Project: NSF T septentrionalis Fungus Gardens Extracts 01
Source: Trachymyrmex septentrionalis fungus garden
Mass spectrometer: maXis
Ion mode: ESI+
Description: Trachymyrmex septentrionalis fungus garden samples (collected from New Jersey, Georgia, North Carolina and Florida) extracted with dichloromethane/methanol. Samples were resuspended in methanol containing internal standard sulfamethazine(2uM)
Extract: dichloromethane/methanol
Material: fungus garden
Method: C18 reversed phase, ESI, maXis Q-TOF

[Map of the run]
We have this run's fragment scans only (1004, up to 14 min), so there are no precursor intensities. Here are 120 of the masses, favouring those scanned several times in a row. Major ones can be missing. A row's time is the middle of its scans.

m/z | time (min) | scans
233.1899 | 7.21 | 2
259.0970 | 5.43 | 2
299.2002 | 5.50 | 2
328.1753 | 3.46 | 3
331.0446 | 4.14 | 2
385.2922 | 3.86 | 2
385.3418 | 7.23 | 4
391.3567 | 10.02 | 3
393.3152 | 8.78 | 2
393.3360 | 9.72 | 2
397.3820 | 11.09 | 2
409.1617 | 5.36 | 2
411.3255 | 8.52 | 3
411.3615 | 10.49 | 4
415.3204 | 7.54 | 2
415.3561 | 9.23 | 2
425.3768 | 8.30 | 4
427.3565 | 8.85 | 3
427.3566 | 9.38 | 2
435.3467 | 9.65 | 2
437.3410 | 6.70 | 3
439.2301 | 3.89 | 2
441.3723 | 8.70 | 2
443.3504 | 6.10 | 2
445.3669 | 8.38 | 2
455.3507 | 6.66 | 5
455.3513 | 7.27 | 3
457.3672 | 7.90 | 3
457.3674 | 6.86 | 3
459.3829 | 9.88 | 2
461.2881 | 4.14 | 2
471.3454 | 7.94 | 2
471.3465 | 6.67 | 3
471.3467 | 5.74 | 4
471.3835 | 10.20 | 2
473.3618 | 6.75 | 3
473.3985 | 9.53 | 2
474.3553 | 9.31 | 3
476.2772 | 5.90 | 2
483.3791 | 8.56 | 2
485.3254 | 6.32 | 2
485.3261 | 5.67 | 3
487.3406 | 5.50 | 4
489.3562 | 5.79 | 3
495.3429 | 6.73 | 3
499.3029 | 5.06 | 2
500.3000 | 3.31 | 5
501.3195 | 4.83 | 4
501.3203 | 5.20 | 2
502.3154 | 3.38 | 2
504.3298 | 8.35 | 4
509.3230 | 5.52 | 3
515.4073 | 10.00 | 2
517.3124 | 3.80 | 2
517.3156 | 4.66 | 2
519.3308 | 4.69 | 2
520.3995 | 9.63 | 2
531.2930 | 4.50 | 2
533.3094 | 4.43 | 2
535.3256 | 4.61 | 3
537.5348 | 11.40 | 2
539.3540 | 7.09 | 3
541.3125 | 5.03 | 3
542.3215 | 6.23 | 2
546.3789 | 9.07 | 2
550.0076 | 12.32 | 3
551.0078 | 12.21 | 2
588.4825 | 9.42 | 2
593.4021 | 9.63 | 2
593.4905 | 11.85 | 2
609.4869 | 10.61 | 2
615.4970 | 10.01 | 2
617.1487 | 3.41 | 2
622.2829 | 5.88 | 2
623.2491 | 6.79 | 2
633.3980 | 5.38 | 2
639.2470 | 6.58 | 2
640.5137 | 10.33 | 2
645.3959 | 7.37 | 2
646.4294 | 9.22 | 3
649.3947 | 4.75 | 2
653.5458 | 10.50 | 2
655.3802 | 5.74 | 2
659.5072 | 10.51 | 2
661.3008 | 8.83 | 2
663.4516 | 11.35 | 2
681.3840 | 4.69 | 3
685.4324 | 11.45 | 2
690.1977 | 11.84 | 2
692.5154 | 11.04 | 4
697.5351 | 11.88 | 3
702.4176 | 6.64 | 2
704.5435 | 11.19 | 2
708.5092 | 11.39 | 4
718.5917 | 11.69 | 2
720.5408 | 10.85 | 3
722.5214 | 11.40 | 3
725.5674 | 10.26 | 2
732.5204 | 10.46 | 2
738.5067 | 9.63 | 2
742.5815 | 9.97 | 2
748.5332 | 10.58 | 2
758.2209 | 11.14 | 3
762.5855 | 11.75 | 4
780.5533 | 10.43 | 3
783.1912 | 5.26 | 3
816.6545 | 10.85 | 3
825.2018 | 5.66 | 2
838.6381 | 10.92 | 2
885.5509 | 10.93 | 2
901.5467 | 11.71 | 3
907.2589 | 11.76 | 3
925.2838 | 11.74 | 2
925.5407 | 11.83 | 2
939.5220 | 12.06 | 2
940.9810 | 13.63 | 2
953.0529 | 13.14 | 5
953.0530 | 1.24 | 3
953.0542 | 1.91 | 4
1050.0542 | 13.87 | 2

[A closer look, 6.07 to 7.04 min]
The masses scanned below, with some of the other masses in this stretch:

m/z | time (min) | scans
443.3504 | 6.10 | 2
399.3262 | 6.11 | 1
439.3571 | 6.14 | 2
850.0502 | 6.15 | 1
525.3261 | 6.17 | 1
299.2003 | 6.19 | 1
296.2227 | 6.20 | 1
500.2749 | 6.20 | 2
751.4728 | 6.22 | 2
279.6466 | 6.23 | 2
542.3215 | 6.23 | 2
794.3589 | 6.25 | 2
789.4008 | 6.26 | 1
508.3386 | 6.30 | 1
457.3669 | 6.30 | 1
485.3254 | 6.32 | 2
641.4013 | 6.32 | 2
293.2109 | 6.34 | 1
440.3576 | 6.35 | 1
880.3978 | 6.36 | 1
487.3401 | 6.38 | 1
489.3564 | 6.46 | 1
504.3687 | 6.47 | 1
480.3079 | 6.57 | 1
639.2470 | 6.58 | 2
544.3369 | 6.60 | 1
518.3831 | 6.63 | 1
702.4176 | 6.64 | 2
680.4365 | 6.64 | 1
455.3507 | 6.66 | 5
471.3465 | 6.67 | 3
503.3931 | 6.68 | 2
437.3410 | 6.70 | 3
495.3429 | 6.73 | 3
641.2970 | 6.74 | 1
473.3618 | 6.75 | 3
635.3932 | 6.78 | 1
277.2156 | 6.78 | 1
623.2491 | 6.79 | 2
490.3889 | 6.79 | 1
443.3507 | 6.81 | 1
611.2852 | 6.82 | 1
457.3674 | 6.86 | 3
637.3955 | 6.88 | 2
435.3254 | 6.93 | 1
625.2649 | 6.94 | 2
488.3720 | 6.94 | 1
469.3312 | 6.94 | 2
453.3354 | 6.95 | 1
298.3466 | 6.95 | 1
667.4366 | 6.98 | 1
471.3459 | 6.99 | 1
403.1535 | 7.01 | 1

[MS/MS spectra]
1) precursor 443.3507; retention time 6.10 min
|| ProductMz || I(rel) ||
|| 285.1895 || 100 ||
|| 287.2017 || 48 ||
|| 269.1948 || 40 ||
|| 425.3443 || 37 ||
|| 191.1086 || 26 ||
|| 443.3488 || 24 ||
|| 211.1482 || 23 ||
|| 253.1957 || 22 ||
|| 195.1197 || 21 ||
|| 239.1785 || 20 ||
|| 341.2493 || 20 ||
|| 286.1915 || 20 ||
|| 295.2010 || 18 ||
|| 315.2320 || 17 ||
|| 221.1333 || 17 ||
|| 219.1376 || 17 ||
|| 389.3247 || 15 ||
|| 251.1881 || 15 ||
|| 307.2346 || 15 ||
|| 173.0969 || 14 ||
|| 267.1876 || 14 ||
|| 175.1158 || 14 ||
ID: Tentative composition C29H47O3+. Much of the strong signal is not assigned to this ion.

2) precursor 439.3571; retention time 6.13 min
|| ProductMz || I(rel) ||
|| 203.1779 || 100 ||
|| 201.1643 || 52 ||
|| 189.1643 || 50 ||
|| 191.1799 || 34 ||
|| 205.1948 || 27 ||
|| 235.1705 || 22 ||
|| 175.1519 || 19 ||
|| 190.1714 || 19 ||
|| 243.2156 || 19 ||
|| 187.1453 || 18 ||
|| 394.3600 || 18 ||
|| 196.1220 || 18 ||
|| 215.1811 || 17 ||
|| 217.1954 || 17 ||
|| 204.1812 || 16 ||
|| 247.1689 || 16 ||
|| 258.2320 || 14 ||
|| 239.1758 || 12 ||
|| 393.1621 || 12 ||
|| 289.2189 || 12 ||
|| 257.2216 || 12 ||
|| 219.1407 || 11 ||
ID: The ion is C30H47O2+.

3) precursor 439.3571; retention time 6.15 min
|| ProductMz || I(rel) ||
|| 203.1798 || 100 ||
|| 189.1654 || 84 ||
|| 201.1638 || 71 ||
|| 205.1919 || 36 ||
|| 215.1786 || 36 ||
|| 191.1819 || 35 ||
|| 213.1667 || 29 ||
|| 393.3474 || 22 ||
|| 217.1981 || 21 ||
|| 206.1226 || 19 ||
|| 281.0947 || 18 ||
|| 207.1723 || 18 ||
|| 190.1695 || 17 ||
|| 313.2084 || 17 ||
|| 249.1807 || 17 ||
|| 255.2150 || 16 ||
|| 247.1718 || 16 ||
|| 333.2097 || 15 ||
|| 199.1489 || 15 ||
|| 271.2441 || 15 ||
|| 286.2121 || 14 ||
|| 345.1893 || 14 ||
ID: The ion is C30H47O2+. Much of the strong signal is not assigned to this ion.

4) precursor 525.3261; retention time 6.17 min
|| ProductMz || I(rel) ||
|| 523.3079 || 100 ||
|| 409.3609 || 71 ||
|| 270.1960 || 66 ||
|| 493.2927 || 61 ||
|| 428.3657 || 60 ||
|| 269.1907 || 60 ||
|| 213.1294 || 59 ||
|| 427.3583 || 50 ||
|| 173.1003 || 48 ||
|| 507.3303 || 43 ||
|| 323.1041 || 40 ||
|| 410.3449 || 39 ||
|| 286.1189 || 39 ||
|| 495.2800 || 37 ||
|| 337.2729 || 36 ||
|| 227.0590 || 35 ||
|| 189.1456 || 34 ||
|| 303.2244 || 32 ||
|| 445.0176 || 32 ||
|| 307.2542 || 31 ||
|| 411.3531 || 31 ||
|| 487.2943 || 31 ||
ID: Tentative composition C29H49O6S+. This scan alone may not settle the call.

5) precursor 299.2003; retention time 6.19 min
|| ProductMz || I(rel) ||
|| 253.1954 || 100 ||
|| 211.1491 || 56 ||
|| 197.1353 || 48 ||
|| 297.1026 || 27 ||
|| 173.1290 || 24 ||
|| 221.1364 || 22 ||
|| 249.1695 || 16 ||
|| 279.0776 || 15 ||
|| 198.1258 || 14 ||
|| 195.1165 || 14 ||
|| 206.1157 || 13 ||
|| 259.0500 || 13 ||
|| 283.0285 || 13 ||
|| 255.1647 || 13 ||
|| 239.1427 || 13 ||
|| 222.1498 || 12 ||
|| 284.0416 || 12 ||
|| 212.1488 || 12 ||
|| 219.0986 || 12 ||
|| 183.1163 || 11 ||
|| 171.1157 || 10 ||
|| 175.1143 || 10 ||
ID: C20H27O2+; most likely C20H26O2 as [M+H]+. No structure assigned. Much of the strong signal is not assigned to this ion.

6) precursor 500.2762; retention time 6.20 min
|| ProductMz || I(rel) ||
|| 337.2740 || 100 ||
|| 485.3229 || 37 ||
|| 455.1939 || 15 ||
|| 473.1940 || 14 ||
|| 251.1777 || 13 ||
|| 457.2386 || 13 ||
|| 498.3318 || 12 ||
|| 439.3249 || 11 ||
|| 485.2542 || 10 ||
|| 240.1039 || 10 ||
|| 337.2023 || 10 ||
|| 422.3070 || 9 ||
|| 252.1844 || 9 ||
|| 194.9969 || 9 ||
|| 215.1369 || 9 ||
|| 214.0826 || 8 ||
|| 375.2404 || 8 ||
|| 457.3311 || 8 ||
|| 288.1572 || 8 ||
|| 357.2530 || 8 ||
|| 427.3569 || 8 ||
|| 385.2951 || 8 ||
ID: Tentatively the lipid LPE 20:5 (C25H42NO7P, [M+H]+).
Peak assignments: 485.2542 = C24H40NO7P+•; 337.2740 = C21H37O3+ (C4H6NO4P lost); 288.1572 = C10H27NO6P+; 251.1777 = C12H28O3P+

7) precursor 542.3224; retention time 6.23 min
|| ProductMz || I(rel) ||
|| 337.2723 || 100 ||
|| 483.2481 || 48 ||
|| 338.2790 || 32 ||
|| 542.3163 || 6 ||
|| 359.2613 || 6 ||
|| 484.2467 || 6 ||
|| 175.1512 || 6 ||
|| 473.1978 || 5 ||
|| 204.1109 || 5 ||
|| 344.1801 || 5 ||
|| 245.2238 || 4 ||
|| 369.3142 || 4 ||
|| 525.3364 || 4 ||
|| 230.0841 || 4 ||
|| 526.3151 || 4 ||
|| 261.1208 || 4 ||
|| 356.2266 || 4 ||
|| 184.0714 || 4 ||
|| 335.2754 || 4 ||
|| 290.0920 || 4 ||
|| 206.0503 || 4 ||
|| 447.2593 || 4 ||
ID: C26H50NNaO7P+; most likely C26H50NO7P as [M+Na]+. No structure assigned. Likely class: Glycerophospholipids.
Peak assignments: 542.3163 = C26H50NNaO7P+ precursor; 483.2481 = C23H41NaO7P+ (C3H9N lost); 369.3142 = C24H42NaO+ (C2H8NO6P lost)

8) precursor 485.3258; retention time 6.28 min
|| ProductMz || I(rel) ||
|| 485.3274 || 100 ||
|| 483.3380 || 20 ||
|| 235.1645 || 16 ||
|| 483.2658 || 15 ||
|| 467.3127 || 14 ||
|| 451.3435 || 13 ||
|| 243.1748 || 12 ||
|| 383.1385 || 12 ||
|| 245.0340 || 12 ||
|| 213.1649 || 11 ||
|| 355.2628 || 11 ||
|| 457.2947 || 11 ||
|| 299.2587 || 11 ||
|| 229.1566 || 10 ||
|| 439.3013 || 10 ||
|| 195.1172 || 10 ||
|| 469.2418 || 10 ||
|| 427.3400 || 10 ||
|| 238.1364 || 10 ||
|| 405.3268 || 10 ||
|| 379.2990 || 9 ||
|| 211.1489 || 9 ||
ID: Tentative composition C30H45O5+.

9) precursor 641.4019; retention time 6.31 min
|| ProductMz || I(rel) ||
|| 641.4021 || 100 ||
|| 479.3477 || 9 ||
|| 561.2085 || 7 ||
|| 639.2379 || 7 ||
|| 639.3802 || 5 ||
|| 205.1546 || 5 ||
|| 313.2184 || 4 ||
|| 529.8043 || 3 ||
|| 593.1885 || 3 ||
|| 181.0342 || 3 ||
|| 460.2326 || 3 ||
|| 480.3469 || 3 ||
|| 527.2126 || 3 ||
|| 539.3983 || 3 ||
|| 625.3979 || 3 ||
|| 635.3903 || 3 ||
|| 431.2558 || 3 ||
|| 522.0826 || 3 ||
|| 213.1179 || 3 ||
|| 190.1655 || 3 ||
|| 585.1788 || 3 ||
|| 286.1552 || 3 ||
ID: The ion is C36H58NaO8+. This scan alone may not settle the call.

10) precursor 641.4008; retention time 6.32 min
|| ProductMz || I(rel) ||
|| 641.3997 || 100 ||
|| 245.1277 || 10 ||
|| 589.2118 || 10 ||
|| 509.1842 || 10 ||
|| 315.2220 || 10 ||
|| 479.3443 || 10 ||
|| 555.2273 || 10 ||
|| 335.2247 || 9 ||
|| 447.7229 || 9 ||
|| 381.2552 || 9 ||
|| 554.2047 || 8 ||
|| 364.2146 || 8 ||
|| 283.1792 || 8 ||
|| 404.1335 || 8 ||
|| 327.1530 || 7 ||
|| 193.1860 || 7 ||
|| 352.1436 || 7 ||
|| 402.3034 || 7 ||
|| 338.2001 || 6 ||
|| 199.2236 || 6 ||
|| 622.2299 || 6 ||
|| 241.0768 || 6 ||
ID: Tentative composition C36H58NaO8+. This scan alone may not settle the call.

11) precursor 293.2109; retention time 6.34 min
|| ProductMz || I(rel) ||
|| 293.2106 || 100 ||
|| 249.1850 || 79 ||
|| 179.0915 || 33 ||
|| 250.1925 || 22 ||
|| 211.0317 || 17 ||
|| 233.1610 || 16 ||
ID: Tentative composition C18H29O3+.
Peak assignments: 293.2106 = C18H29O3+ precursor; 250.1925 = C16H26O2+•; 249.1850 = C16H25O2+ (C2H4O lost)

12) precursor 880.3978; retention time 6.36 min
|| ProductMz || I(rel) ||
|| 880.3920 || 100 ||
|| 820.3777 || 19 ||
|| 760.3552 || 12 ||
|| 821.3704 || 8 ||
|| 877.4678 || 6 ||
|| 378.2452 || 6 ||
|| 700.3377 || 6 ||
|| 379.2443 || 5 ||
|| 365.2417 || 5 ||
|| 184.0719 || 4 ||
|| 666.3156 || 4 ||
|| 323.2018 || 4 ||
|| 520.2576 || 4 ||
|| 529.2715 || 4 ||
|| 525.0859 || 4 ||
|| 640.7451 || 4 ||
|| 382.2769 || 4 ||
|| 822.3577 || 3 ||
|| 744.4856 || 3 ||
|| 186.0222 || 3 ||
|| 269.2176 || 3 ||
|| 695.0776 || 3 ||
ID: Mass differences fit C2H4O2 to 820.3777, C6H12O6 to 700.3377.

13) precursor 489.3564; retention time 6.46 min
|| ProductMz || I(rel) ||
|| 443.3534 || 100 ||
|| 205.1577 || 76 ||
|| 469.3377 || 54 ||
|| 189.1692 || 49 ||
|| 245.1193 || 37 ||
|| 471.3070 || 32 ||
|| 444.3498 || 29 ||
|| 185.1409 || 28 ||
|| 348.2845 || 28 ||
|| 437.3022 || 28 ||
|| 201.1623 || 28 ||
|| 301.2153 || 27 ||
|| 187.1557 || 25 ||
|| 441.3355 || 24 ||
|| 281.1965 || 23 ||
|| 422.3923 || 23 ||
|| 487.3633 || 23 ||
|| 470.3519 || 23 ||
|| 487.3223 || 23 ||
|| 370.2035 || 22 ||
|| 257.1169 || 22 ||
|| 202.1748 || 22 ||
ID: The ion is C30H49O5+. Much of the strong signal is not assigned to this ion.

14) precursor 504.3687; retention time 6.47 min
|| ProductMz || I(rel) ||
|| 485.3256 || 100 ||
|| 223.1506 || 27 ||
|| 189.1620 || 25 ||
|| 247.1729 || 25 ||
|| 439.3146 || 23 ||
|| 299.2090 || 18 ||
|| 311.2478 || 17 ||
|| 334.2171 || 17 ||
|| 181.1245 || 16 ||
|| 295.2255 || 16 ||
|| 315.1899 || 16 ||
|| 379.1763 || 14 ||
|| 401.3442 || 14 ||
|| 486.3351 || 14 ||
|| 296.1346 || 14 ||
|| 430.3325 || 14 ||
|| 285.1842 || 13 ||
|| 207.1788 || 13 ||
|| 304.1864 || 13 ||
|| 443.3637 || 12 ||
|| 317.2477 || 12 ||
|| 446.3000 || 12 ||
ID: Tentative composition C30H50NO5+. Much of the strong signal is not assigned to this ion.

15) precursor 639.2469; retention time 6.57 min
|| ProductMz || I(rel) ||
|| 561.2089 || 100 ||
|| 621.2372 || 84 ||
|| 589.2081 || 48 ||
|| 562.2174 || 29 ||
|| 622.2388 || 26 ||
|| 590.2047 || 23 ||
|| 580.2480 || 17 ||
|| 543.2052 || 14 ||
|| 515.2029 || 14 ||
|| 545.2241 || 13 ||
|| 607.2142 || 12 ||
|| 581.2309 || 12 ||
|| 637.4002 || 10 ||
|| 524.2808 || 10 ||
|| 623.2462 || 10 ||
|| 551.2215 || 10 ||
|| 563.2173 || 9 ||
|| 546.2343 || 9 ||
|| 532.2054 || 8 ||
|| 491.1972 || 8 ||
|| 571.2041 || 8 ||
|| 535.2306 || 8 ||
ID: Tentative composition C35H35N4O8+. This scan alone may not settle the call.

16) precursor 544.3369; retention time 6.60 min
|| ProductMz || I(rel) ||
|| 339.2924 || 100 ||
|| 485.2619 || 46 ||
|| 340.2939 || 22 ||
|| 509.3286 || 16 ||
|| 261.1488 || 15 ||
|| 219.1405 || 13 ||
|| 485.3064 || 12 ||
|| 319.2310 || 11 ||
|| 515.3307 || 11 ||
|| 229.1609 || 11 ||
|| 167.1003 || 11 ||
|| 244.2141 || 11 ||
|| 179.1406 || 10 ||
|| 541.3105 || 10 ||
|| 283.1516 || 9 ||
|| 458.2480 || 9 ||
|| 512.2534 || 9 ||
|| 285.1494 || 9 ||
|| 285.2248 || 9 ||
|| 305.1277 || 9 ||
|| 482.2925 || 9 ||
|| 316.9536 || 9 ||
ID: C26H52NNaO7P+; most likely C26H52NO7P as [M+Na]+. No structure assigned. This scan alone may not settle the call.
Peak assignments: 485.2619 = C23H43NaO7P+ (C3H9N lost); 339.2924 = C24H37N+•; 285.1494 = C18H21O3+; 261.1488 = C16H21O3+; 179.1406 = C10H20NaO+

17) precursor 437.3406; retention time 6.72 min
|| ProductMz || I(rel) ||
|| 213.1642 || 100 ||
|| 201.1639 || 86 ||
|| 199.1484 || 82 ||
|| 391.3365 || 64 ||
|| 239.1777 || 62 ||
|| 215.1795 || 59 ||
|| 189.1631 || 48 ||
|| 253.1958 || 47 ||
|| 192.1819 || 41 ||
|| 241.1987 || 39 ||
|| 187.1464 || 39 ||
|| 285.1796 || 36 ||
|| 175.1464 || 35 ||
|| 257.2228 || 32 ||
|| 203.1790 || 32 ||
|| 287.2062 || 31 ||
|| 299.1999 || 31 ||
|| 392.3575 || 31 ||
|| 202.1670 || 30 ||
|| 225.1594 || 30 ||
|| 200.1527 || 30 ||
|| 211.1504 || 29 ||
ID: The ion is C30H45O2+. Possibly formed in the source.

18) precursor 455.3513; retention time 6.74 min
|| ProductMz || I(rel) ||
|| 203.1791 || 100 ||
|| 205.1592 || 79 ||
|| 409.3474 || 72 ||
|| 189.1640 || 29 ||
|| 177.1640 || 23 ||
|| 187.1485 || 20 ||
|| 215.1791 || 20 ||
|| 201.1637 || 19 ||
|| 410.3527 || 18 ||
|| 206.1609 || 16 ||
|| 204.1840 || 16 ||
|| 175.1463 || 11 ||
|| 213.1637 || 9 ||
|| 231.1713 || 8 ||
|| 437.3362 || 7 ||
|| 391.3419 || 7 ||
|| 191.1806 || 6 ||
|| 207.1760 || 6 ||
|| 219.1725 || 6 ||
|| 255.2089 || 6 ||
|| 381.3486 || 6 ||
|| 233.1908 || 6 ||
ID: The ion is C30H47O3+.
Peak assignments: 409.3474 = C29H45O+ (CH2O2 lost); 233.1908 = C16H25O+; 215.1791 = C16H23+; 213.1637 = C16H21+; 205.1592 = C14H21O+; 203.1791 = C15H23+; 201.1637 = C15H21+; 189.1640 = C14H21+; 187.1485 = C14H19+; 177.1640 = C13H21+

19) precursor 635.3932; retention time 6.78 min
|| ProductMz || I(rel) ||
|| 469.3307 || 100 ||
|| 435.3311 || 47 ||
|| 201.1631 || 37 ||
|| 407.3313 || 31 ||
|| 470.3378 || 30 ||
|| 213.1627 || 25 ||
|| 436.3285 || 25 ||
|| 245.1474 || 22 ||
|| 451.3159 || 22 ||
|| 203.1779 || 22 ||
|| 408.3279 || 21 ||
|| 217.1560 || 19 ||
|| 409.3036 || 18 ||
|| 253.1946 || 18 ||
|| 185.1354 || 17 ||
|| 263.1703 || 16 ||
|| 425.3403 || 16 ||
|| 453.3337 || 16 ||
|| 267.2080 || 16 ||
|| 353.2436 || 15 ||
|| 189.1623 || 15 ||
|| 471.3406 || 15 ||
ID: C39H55O7+; most likely C39H54O7 as [M+H]+. No structure assigned.

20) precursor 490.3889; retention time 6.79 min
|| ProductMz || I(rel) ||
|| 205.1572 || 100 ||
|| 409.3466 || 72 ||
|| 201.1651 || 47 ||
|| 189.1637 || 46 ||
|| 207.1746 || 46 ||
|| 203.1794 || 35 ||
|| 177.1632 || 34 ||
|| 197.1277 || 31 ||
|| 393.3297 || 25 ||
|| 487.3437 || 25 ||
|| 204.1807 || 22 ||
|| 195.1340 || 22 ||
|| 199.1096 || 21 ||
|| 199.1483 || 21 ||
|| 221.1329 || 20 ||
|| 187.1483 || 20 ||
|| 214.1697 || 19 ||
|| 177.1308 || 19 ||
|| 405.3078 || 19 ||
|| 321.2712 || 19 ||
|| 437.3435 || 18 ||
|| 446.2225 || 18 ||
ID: Tentative composition C30H52NO4+.

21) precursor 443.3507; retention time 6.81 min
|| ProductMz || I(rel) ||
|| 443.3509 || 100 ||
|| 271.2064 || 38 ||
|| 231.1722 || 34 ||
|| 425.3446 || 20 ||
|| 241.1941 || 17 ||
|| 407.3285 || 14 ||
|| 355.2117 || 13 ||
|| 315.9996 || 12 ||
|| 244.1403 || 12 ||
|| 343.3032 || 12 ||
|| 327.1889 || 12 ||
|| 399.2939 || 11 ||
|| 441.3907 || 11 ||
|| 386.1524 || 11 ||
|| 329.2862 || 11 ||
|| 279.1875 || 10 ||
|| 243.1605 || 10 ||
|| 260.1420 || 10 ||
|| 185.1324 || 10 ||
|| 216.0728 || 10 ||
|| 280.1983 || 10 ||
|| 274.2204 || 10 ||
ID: The ion is C29H47O3+.

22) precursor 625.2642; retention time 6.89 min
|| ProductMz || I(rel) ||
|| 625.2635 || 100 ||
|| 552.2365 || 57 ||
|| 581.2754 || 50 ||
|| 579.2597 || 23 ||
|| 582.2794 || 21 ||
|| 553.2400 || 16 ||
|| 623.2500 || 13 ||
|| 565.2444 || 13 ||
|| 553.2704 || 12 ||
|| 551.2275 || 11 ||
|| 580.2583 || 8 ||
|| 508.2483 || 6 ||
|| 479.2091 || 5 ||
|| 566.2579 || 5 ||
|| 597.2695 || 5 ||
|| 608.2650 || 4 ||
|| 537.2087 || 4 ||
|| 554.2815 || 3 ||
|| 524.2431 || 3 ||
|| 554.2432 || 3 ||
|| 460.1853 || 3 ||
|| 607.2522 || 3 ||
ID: C35H37N4O7+; most likely C35H36N4O7 as [M+H]+. No structure assigned. Likely class: Tetrapyrroles and derivatives.
Chance of each structure for C35H36N4O7 [M+H]+: CC1=C(CCC(=O)O)C2=CC3=NC(=Cc4[nH]c(c(=C(C)O)c4C)=CC4=NC(=CC1=N2)C(CCC(=O)O)=C4C)C(C)=C3CCC(=O)O 0.13; not listed 0.87
Peak assignments: 625.2635 = C35H37N4O7+ precursor; 607.2522 = C35H35N4O6+ (H2O lost); 597.2695 = C34H37N4O6+ (CO lost); 581.2754 = C34H37N4O5+ (CO2 lost); 579.2597 = C34H35N4O5+ (CH2O2 lost); 565.2444 = C33H33N4O5+ (C2H4O2 lost); 553.2704 = C34H37N2O5+ (CN2O2 lost); 552.2365 = C34H34NO6+ (CH3N3O lost); 551.2275 = C32H31N4O5+ (C3H6O2 lost); 524.2431 = C33H34NO5+ (C2H3N3O2 lost); 508.2483 = C33H34NO4+ (C2H3N3O3 lost); 460.1853 = C26H26N3O5+ (C9H11NO2 lost)

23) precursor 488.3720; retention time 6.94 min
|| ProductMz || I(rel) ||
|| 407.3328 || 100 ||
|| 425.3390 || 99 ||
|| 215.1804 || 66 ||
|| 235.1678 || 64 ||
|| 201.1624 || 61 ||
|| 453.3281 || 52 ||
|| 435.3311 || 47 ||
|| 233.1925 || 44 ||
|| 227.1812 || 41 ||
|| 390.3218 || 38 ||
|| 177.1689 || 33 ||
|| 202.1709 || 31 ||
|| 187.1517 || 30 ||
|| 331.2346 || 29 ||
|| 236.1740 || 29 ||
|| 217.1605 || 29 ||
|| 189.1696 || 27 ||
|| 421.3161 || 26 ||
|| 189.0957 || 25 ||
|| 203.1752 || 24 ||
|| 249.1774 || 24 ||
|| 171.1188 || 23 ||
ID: The ion is C30H50NO4+.

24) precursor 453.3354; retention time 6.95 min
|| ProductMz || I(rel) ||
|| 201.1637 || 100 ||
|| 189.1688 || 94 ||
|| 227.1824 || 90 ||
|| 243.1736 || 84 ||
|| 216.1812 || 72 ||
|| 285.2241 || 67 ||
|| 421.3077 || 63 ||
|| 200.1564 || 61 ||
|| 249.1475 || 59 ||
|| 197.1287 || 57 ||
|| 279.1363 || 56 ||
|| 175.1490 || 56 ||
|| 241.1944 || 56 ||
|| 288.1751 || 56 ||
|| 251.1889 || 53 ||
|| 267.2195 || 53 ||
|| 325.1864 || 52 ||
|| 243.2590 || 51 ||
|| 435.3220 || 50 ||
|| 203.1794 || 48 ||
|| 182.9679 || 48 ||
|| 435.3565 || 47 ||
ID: The ion is C30H45O3+.

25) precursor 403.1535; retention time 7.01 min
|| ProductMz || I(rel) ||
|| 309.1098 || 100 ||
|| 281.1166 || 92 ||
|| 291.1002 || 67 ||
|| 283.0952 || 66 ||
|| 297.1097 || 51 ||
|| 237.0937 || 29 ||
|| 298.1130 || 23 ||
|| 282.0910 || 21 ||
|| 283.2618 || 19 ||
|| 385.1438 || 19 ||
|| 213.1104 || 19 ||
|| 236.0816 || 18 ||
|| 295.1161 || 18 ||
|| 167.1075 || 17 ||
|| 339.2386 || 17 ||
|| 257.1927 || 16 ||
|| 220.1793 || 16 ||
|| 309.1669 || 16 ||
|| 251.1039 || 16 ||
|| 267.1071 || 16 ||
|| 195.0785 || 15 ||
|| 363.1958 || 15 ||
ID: The ion is C25H23O5+.

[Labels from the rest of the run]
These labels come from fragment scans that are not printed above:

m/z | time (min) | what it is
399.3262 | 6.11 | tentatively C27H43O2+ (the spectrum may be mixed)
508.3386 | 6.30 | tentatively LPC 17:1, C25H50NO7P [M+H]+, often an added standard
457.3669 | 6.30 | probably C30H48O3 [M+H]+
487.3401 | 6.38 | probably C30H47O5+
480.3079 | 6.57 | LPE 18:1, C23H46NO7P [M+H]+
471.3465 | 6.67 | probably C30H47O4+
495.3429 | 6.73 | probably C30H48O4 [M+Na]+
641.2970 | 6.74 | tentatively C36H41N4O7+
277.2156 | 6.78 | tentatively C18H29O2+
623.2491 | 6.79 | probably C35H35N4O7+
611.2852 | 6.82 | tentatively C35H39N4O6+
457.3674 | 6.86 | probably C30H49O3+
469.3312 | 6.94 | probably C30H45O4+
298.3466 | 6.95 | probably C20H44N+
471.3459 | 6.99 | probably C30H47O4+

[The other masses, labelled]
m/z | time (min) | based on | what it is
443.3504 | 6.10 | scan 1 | tentatively C29H47O3+ (the spectrum may be mixed)
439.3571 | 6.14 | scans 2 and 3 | probably C30H47O2+
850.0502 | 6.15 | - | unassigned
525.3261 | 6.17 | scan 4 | tentatively C29H49O6S+
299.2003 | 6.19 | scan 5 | probably C20H26O2 [M+H]+ (the spectrum may be mixed)
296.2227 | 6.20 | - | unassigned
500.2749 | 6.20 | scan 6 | tentatively LPE 20:5, C25H42NO7P [M+H]+
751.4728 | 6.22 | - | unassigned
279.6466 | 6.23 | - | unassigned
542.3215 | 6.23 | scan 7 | probably C26H50NO7P [M+Na]+
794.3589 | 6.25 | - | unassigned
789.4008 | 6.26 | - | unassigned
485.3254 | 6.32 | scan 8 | tentatively C30H45O5+
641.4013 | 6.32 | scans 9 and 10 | probably C36H58NaO8+
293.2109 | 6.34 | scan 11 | tentatively C18H29O3+
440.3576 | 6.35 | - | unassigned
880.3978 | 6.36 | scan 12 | unassigned
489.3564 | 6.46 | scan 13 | probably C30H49O5+ (the spectrum may be mixed)
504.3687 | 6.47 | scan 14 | tentatively C30H50NO5+ (the spectrum may be mixed)
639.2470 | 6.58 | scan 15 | tentatively C35H35N4O8+
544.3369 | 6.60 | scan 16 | probably C26H52NO7P [M+Na]+
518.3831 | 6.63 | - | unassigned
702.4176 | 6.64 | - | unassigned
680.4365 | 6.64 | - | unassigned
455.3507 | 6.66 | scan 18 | C30H47O3+
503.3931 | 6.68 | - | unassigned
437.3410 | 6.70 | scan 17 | probably C30H45O2+
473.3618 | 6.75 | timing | probably [M+H]+ of the molecule that gives 495.3429 (C30H48O4)
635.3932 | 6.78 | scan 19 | probably C39H54O7 [M+H]+
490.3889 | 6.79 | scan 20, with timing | probably [M+NH4]+ of the molecule that gives 495.3429 (C30H48O4)
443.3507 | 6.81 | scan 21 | probably C29H47O3+
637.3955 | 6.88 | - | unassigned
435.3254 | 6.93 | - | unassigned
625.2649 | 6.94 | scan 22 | probably C35H36N4O7 [M+H]+
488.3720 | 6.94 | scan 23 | probably C30H50NO4+
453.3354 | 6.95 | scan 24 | probably C30H45O3+
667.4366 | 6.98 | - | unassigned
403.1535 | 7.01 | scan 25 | probably C25H23O5+

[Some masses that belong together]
- At 6.73 min, 3 masses probably come from one molecule, C30H48O4: 495.3429 [M+Na]+, 473.3618 [M+H]+ and 490.3889 [M+NH4]+.